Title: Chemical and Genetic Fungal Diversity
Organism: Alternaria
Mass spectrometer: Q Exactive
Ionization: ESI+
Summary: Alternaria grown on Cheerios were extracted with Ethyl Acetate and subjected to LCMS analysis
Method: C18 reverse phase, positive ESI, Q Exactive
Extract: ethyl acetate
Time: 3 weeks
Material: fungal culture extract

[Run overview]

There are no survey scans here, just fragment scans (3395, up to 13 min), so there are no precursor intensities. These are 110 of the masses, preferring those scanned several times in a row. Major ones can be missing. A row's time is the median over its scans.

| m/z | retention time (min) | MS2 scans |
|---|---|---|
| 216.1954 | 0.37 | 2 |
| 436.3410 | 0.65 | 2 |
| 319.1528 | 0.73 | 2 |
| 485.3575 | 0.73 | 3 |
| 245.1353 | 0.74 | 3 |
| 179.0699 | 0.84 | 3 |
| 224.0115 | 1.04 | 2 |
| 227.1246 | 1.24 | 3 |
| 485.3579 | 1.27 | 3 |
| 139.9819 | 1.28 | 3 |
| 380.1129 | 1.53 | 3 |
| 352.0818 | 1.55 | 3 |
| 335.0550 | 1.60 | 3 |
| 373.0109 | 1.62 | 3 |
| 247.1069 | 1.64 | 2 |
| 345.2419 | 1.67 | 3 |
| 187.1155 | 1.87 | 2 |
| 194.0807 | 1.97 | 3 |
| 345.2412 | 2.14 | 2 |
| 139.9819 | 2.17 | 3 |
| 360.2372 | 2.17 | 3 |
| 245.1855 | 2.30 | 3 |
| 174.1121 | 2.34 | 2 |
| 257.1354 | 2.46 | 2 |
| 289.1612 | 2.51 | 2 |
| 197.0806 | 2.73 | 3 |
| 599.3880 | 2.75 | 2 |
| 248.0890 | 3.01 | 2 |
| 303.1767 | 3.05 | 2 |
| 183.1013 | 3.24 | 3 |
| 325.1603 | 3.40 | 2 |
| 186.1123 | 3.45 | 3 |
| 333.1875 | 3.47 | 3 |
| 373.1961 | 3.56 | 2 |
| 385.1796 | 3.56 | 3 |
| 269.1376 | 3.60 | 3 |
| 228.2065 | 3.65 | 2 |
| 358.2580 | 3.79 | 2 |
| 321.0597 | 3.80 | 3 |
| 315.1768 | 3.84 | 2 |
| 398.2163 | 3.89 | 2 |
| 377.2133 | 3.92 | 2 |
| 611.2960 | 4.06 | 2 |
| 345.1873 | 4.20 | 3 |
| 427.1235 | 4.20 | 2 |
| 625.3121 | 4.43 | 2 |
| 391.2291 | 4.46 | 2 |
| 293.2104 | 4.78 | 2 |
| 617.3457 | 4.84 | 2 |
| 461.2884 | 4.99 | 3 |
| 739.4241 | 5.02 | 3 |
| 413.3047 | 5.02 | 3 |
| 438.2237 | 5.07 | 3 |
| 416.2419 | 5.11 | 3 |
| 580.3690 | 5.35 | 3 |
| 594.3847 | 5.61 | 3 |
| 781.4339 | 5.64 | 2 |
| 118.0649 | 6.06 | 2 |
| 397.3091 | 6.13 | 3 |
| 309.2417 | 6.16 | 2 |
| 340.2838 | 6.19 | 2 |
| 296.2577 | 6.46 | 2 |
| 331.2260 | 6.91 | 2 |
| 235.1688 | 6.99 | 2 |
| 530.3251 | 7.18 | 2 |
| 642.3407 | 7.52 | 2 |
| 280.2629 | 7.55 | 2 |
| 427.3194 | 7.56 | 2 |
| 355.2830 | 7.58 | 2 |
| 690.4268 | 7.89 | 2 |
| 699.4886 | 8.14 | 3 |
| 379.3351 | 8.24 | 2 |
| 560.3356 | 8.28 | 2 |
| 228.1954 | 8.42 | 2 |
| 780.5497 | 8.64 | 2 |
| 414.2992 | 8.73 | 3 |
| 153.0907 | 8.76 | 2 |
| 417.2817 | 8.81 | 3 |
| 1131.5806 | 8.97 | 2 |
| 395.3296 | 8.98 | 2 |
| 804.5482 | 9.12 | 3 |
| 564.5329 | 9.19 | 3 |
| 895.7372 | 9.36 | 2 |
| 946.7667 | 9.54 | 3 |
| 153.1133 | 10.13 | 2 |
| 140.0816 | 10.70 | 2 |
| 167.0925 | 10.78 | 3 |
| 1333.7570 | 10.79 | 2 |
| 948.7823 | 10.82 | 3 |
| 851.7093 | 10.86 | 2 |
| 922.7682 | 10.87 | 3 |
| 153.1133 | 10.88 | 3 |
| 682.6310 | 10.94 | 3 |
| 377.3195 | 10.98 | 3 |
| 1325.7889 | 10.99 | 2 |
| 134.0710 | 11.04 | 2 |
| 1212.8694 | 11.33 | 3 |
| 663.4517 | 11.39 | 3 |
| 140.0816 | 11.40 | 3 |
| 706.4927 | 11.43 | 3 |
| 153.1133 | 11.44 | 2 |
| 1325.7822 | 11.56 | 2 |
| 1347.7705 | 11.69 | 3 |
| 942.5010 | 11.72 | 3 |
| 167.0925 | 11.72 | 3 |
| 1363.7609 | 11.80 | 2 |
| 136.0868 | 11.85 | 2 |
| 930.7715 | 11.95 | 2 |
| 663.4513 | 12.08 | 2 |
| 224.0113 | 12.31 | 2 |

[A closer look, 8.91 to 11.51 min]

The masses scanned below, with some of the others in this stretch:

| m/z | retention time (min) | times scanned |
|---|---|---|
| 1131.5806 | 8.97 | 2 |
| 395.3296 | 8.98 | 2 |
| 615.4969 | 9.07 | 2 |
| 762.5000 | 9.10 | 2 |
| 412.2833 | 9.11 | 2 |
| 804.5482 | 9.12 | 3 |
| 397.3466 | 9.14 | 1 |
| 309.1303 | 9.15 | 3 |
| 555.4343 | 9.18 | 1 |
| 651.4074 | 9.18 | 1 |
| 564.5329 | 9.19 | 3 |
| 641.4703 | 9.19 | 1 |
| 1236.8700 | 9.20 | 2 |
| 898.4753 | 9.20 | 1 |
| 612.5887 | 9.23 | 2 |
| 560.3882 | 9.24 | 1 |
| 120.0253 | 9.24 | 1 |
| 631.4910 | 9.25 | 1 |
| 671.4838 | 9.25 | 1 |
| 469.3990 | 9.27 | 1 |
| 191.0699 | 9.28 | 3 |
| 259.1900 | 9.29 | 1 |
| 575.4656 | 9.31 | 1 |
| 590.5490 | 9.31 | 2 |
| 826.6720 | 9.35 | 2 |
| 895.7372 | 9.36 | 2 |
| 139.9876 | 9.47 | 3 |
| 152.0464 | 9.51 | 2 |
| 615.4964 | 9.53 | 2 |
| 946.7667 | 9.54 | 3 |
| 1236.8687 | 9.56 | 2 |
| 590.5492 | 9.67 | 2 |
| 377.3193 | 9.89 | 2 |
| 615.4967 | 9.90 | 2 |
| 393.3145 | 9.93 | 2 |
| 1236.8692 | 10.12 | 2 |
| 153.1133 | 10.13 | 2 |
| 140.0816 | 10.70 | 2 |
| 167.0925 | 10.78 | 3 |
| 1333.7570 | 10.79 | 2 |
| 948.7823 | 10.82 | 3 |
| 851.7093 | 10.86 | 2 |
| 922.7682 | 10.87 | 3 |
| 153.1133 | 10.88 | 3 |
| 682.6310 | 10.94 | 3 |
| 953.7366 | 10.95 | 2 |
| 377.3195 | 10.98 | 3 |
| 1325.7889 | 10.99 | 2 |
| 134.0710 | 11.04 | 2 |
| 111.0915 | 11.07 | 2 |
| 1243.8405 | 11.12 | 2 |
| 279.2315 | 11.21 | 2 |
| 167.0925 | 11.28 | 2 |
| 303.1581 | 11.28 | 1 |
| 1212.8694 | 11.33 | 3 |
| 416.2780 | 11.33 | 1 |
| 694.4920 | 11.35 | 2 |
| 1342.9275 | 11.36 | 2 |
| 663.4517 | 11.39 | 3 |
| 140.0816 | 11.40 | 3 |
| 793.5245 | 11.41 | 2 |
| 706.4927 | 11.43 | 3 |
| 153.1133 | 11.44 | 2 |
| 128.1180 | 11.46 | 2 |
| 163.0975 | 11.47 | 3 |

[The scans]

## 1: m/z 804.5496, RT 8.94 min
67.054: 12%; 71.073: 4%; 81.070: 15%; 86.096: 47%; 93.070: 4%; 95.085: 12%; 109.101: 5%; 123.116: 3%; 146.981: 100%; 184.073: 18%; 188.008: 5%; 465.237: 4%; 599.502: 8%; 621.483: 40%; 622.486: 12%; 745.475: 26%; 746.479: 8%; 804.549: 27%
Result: A weak lead: PC 36:4, C44H80NO8P, [M+Na]+. (p = 0.60).
Peak formulas, by exact mass: 804.549 C44H80NNaO8P+ (precursor); 745.475 C41H71NaO8P+ loss of C3H9N; 465.237 C23H39NaO6P+; 188.008 C4H8NNaO4P+; 146.981 C2H5NaO4P+; 109.101 C8H13+; 95.085 C7H11+; 93.070 C7H9+; 86.096 C5H12N+; 81.070 C6H9+; 67.054 C5H7+

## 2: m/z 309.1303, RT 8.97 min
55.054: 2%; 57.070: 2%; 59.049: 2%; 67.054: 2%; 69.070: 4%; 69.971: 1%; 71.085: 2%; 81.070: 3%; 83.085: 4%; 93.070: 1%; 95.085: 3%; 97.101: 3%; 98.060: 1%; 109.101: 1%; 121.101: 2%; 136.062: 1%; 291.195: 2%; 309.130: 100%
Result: Likely formula C14H22O6 ([M+Na]+, ion C14H22NaO6+). (p = 0.74).
Peak formulas, by exact mass: 309.130 C14H22NaO6+ (precursor); 121.101 C9H13+; 109.101 C8H13+; 97.101 C7H13+; 95.085 C7H11+; 93.070 C7H9+; 83.085 C6H11+; 81.070 C6H9+; 71.085 C5H11+; 69.070 C5H9+; 67.054 C5H7+; 59.049 C3H7O+; 57.070 C4H9+; 55.054 C4H7+

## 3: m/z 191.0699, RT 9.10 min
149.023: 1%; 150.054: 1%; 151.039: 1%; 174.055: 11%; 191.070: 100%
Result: Probably not a sample metabolite as such: calcium adduct ion, CaC5H15N2O3+. This scan alone may not settle the call. (p = 0.73)

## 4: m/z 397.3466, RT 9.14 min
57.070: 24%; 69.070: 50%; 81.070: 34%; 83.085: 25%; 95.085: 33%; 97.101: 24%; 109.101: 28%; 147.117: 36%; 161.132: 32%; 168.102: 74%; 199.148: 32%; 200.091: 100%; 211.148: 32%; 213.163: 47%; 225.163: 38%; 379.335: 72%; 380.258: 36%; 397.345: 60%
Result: Composition C28H45O+; not identified further. (p = 1.00). Likely class: Steroids and steroid derivatives.
Peak formulas, by exact mass: 397.345 C28H45O+ (precursor); 379.335 C28H43+ loss of H2O; 225.163 C17H21+; 213.163 C16H21+; 211.148 C16H19+; 199.148 C15H19+; 161.132 C12H17+; 147.117 C11H15+; 109.101 C8H13+; 97.101 C7H13+; 95.085 C7H11+; 83.085 C6H11+; 81.070 C6H9+; 69.070 C5H9+; 57.070 C4H9+

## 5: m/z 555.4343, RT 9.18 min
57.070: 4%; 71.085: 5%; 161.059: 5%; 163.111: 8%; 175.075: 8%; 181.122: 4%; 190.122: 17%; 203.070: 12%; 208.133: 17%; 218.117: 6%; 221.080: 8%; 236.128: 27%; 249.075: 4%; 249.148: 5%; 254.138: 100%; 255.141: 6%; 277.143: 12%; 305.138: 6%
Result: Best ion formula, uncertain: C31H59N2O6+. (p = 0.57).
Peak formulas, by exact mass: 305.138 C17H21O5+; 277.143 C16H21O4+; 254.138 C13H20NO4+; 249.148 C15H21O3+; 249.075 C13H13O5+; 236.128 C13H18NO3+; 221.080 C12H13O4+; 218.117 C13H16NO2+; 208.133 C12H18NO2+; 203.070 C12H11O3+; 190.122 C12H16NO+; 181.122 C11H17O2+; 175.075 C11H11O2+; 163.111 C11H15O+; 161.059 C10H9O2+; 71.085 C5H11+; 57.070 C4H9+

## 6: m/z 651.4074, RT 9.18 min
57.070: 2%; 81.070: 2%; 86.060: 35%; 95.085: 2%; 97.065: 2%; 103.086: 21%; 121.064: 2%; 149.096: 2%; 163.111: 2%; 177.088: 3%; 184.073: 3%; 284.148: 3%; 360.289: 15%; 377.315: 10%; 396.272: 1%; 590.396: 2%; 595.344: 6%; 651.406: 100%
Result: Mass differences fit C4H8 to 595.344. Small ions: 163.111 C11H15O+, 149.096 C10H13O+, 121.064 C8H9O+, 103.086 C4H11N2O+, 97.065 C6H9O+, 95.085 C7H11+, 86.060 C4H8NO+.

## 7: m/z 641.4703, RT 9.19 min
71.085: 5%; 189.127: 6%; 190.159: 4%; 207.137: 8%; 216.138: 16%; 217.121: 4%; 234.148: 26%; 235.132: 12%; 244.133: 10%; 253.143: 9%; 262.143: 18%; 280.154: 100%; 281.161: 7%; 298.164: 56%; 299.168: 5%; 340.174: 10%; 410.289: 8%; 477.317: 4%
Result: Best ion formula, uncertain: C35H65N2O8+. (p = 0.67).
Peak formulas, by exact mass: 477.317 C23H45N2O8+; 410.289 C23H40NO5+; 340.174 C17H26NO6+; 298.164 C15H24NO5+; 280.154 C15H22NO4+; 262.143 C15H20NO3+; 253.143 C14H21O4+; 244.133 C15H18NO2+; 235.132 C14H19O3+; 234.148 C14H20NO2+; 216.138 C14H18NO+; 207.137 C13H19O2+; 190.159 C13H20N+; 189.127 C13H17O+; 71.085 C5H11+

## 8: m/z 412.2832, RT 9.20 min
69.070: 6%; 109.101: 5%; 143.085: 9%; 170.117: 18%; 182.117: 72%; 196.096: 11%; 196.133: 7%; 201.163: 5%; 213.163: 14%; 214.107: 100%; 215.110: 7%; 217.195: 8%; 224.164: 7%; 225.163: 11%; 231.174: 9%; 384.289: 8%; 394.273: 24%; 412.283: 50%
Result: Composition C26H38NO3+; not identified further. (p = 0.99). Likely class: Prenol lipids.
Peak formulas, by exact mass: 412.283 C26H38NO3+ (precursor); 394.273 C26H36NO2+ loss of H2O; 384.289 C25H38NO2+ loss of CO; 231.174 C16H23O+; 225.163 C17H21+; 224.164 C13H22NO2+; 217.195 C16H25+; 213.163 C16H21+; 201.163 C15H21+; 196.133 C11H18NO2+; 196.096 C10H14NO3+; 182.117 C10H16NO2+; 170.117 C9H16NO2+; 143.085 C11H11+; 109.101 C8H13+; 69.070 C5H9+

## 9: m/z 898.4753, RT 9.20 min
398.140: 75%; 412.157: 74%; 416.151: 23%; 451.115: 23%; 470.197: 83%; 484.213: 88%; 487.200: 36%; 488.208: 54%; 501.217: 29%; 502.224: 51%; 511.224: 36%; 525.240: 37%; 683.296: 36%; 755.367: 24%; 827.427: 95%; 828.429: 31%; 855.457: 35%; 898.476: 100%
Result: No annotation.

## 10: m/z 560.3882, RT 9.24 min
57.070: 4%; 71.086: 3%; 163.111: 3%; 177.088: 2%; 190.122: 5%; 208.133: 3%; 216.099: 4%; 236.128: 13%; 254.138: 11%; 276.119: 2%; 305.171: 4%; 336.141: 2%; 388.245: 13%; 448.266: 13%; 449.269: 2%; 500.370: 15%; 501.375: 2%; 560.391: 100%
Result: Small ions: 163.111 C11H15O+, 71.086 C5H11+, 57.070 C4H9+.

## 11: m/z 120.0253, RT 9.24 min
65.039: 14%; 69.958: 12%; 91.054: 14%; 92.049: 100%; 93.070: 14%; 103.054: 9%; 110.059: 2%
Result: Not annotated.

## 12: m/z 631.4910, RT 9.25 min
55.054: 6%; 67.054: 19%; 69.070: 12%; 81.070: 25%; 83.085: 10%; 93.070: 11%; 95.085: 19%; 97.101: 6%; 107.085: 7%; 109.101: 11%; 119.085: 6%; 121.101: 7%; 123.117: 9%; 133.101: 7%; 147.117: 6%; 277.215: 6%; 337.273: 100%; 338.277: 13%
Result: Best ion formula, uncertain: C39H67O6+.
Peak formulas, by exact mass: 337.273 C21H37O3+; 277.215 C18H29O2+; 147.117 C11H15+; 133.101 C10H13+; 123.117 C9H15+; 121.101 C9H13+; 119.085 C9H11+; 109.101 C8H13+; 107.085 C8H11+; 97.101 C7H13+; 95.085 C7H11+; 93.070 C7H9+; 83.085 C6H11+; 81.070 C6H9+; 69.070 C5H9+; 67.054 C5H7+; 55.054 C4H7+

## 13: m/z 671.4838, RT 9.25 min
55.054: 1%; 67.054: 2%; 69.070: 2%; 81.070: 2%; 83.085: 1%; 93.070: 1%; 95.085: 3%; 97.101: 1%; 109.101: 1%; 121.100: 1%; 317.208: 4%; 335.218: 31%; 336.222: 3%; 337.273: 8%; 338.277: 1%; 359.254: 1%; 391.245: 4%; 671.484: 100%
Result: Best ion formula, uncertain: C39H68NaO7+.
Peak formulas, by exact mass: 671.484 C39H68NaO7+ (precursor); 391.245 C21H36NaO5+; 337.273 C21H37O3+; 335.218 C18H32NaO4+; 317.208 C18H30NaO3+; 109.101 C8H13+; 95.085 C7H11+; 83.085 C6H11+; 81.070 C6H9+; 69.070 C5H9+; 67.054 C5H7+

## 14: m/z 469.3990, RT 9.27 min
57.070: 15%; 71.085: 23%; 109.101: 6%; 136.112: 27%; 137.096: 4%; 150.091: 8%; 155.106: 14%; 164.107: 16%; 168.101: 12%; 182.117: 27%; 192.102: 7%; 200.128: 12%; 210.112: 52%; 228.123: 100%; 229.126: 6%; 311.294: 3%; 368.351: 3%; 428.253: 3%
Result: Candidate ion formulas, none certain: C27H53N2O4+ 0.83. Top candidate: [M+H]+ of C27H52N2O4. Under C27H53N2O4+: peaks explained: 228.123 C11H18NO4+, 210.112 C11H16NO3+, 200.128 C10H18NO3+, 192.102 C11H14NO2+, 182.117 C10H16NO2+, 168.101 C9H14NO2+, 164.107 C10H14NO+, 155.106 C9H15O2+, 150.091 C9H12NO+, 137.096 C9H13O+, 136.112 C9H14N+, 109.101 C8H13+, 71.085 C5H11+, 57.070 C4H9+.

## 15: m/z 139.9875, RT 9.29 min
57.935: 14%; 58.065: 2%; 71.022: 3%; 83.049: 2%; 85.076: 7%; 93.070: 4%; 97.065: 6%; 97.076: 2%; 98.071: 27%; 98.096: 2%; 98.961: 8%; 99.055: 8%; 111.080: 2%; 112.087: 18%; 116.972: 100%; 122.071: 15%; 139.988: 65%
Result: Likely inorganic or metal-containing ion. This scan alone may not settle the call. (p = 0.78)

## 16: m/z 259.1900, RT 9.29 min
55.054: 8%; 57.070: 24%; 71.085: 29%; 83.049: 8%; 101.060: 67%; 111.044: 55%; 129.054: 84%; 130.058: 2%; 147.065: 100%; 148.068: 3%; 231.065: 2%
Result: [M+H]+ of C14H26O4; probably Mono(2-ethylhexyl) adipate, CCCCC(CC)COC(=O)CCCCC(=O)O or a near isomer. (p = 0.83). Likely class: Fatty Acyls.
Candidates for C14H26O4 [M+H]+, with the chance of each: Mono(2-ethylhexyl) adipate, CCCCC(CC)COC(=O)CCCCC(=O)O (0.40); Diisobutyl adipate, CC(C)COC(=O)CCCCC(=O)OCC(C)C (0.04); something else (0.56)
Peak formulas, by exact mass: 147.065 C6H11O4+; 129.054 C6H9O3+; 111.044 C6H7O2+; 101.060 C5H9O2+; 83.049 C5H7O+; 71.085 C5H11+; 57.070 C4H9+; 55.054 C4H7+

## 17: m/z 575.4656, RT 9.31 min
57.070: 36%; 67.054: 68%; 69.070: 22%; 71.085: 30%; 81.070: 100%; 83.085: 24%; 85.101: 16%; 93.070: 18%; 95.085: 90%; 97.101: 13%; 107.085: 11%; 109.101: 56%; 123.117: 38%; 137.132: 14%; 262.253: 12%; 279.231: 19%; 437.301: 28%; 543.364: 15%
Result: Best ion formula, uncertain: C36H63O5+.
Peak formulas, by exact mass: 279.231 C18H31O2+; 137.132 C10H17+; 123.117 C9H15+; 109.101 C8H13+; 107.085 C8H11+; 97.101 C7H13+; 95.085 C7H11+; 93.070 C7H9+; 85.101 C6H13+; 83.085 C6H11+; 81.070 C6H9+; 71.085 C5H11+; 69.070 C5H9+; 67.054 C5H7+; 57.070 C4H9+

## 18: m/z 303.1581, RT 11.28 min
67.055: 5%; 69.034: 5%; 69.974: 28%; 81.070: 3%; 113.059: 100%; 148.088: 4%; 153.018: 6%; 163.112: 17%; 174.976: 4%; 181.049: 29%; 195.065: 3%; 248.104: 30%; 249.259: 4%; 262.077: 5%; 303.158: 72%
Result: Composition C18H23O4+; not identified further. (p = 0.99).
Candidates for C18H22O4 [M+H]+, with the chance of each: Solanapyrone A, COc1cc(C2C(C)C=CC3CCCCC32)oc(=O)c1C=O (0.04); prosolanapyrone III, CC=CC=CCCCCC=Cc1cc(OC)c(C=O)c(=O)o1 (0.04); C=C1CCC(=C(C)C)CC1CC1=C(O)C(=O)C(OC)=CC1=O (0.03); something else (0.89)
Peak formulas, by exact mass: 303.158 C18H23O4+ (precursor); 248.104 C14H16O4+•; 181.049 C9H9O4+; 163.112 C11H15O+; 153.018 C7H5O4+; 113.059 C6H9O2+; 69.034 C4H5O+; 67.055 C5H7+

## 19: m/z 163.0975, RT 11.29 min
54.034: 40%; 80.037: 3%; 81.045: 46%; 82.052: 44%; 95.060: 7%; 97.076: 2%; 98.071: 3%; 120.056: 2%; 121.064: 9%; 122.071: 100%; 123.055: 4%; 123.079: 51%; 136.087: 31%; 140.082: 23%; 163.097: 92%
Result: Composition C8H11N4+; not identified further. (p = 1.00).
Peak formulas, by exact mass: 163.097 C8H11N4+ (precursor); 136.087 C7H10N3+ loss of HCN; 123.079 C6H9N3+•; 122.071 C6H8N3+ loss of C2H3N; 95.060 C5H7N2+ loss of C3H4N2; 81.045 C4H5N2+ loss of C4H6N2; 54.034 C3H4N+

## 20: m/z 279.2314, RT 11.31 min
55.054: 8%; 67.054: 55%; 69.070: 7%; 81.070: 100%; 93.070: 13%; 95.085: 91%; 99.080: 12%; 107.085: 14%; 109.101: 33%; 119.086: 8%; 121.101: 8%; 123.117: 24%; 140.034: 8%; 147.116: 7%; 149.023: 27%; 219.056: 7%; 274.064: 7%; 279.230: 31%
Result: Composition C18H31O2+; not identified further. (p = 1.00). Likely class: Fatty Acyls.
Peak formulas, by exact mass: 279.230 C18H31O2+ (precursor); 147.116 C11H15+; 123.117 C9H15+; 121.101 C9H13+; 119.086 C9H11+; 109.101 C8H13+; 107.085 C8H11+; 99.080 C6H11O+; 95.085 C7H11+; 93.070 C7H9+; 81.070 C6H9+; 69.070 C5H9+; 67.054 C5H7+; 55.054 C4H7+

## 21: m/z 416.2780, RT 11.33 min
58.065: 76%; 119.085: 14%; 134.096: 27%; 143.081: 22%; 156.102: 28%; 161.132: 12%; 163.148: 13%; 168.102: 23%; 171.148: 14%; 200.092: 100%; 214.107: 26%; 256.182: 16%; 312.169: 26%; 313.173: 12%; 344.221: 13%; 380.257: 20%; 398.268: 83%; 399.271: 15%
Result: Likely formula C25H37NO4 ([M+H]+, ion C25H38NO4+). (p = 0.99).
Candidates for C25H37NO4 [M+H]+, with the chance of each: CC1CC(C)C2C(C=CC(C3(C)OC3C)C2C(=O)C2=C(O)C(C(C)C)N(C)C2=O)C1 (0.27); something else (0.73)
Peak formulas, by exact mass: 398.268 C25H36NO3+ loss of H2O; 380.257 C25H34NO2+ loss of 2 H2O; 344.221 C21H30NO3+ loss of C4H8O; 256.182 C18H24O+•; 214.107 C10H16NO4+; 200.092 C9H14NO4+; 168.102 C9H14NO2+; 163.148 C12H19+; 161.132 C12H17+; 156.102 C8H14NO2+; 134.096 C9H12N+; 119.085 C9H11+; 58.065 C3H8N+

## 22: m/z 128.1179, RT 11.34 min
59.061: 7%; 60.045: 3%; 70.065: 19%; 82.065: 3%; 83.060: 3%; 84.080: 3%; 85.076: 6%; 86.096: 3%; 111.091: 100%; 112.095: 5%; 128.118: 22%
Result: Composition C6H14N3+; not identified further. (p = 1.00).
Candidates for C6H13N3 [M+H]+, with the chance of each: (2-methyl-1,4,5,6-tetrahydropyrimidin-6-yl)methanamine, CC1=NCCC(CN)N1 (0.12); 3-(3-aminopropylamino)propanenitrile, N#CCCNCCCN (0.06); something else (0.82)
Peak formulas, by exact mass: 128.118 C6H14N3+ (precursor); 111.091 C6H11N2+ loss of NH3; 85.076 C4H9N2+ loss of C2H5N; 70.065 C4H8N+ loss of C2H6N2; 59.061 C2H7N2+ loss of C4H7N

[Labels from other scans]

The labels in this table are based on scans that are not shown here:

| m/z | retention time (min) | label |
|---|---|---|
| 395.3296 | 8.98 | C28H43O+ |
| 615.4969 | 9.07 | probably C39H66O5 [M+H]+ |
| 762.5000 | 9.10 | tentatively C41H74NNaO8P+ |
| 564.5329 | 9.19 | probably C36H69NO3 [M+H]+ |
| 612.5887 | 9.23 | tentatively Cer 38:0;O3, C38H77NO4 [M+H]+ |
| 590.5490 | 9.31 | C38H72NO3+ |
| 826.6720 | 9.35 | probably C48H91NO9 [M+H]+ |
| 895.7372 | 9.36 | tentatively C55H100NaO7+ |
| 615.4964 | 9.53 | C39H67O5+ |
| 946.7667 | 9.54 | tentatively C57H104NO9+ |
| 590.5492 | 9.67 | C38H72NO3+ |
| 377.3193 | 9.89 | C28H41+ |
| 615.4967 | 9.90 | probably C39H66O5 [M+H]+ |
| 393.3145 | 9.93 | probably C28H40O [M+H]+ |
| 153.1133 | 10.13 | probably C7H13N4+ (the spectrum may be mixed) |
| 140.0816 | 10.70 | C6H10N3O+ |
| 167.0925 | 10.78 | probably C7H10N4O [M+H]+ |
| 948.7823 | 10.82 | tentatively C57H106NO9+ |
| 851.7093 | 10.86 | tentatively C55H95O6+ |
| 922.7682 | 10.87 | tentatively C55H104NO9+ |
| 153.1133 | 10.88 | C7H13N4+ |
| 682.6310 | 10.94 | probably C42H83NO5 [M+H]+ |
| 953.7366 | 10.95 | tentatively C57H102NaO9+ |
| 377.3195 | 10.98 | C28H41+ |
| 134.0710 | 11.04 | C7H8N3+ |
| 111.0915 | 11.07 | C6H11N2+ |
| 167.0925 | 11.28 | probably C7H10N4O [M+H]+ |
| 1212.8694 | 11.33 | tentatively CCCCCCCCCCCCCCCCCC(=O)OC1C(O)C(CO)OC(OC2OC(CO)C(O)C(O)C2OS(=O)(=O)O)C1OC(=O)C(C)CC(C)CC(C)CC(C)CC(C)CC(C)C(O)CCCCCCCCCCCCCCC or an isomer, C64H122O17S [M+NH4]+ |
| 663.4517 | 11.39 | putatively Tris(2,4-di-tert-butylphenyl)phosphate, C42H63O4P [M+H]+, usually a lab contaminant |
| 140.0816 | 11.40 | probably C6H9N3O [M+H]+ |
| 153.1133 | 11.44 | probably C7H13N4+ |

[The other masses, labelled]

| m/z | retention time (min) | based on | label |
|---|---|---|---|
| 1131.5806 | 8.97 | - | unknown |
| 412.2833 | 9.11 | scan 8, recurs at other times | C26H38NO3+ (perhaps background, or a peak's tail) |
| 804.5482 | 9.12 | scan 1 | tentatively PC 36:4, C44H80NO8P [M+Na]+ |
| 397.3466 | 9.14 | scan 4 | C28H45O+ |
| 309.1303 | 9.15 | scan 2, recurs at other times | probably C14H22O6 [M+Na]+ (perhaps background, or a peak's tail) |
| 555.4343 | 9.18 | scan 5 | tentatively C31H59N2O6+ |
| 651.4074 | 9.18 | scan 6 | unknown |
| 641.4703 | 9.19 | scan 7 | tentatively C35H65N2O8+ |
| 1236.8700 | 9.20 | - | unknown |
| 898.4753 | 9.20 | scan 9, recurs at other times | unknown (perhaps background, or a peak's tail) |
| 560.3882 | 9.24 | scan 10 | unknown |
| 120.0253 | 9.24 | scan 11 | unknown |
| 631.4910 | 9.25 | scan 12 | tentatively C39H67O6+ |
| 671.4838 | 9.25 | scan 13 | tentatively C39H68NaO7+ |
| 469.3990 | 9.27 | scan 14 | unknown |
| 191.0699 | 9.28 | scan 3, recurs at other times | probably a calcium adduct ion (perhaps background, or a peak's tail) |
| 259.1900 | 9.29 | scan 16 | likely Mono(2-ethylhexyl) adipate or an isomer, C14H26O4 [M+H]+, usually a lab contaminant |
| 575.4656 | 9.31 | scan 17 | tentatively C36H63O5+ |
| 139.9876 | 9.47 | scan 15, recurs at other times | probably an inorganic or metal-containing ion (perhaps background, or a peak's tail) |
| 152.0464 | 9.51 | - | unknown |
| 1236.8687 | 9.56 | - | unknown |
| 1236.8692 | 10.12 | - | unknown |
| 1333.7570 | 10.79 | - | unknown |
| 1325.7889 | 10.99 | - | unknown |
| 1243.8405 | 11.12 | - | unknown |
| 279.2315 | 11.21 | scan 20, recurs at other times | C18H31O2+ (perhaps background, or a peak's tail) |
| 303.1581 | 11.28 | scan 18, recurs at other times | C18H23O4+ (perhaps background, or a peak's tail) |
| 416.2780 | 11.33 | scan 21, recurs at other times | probably C25H37NO4 [M+H]+ (perhaps background, or a peak's tail) |
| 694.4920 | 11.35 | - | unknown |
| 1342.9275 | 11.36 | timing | probably [2M+NH4]+ of the molecule that gives 663.4517 (putatively Tris(2,4-di-tert-butylphenyl)phosphate), usually a lab contaminant |
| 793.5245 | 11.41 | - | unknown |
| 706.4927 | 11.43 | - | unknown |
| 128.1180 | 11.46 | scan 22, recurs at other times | C6H14N3+ (perhaps background, or a peak's tail) |
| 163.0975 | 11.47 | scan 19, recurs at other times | C8H11N4+ (perhaps background, or a peak's tail) |

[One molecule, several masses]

- At 11.39 min, 2 masses probably come from one molecule, putatively Tris(2,4-di-tert-butylphenyl)phosphate (C42H63O4P), usually a lab contaminant: 663.4517 [M+H]+ and 1342.9275 [2M+NH4]+.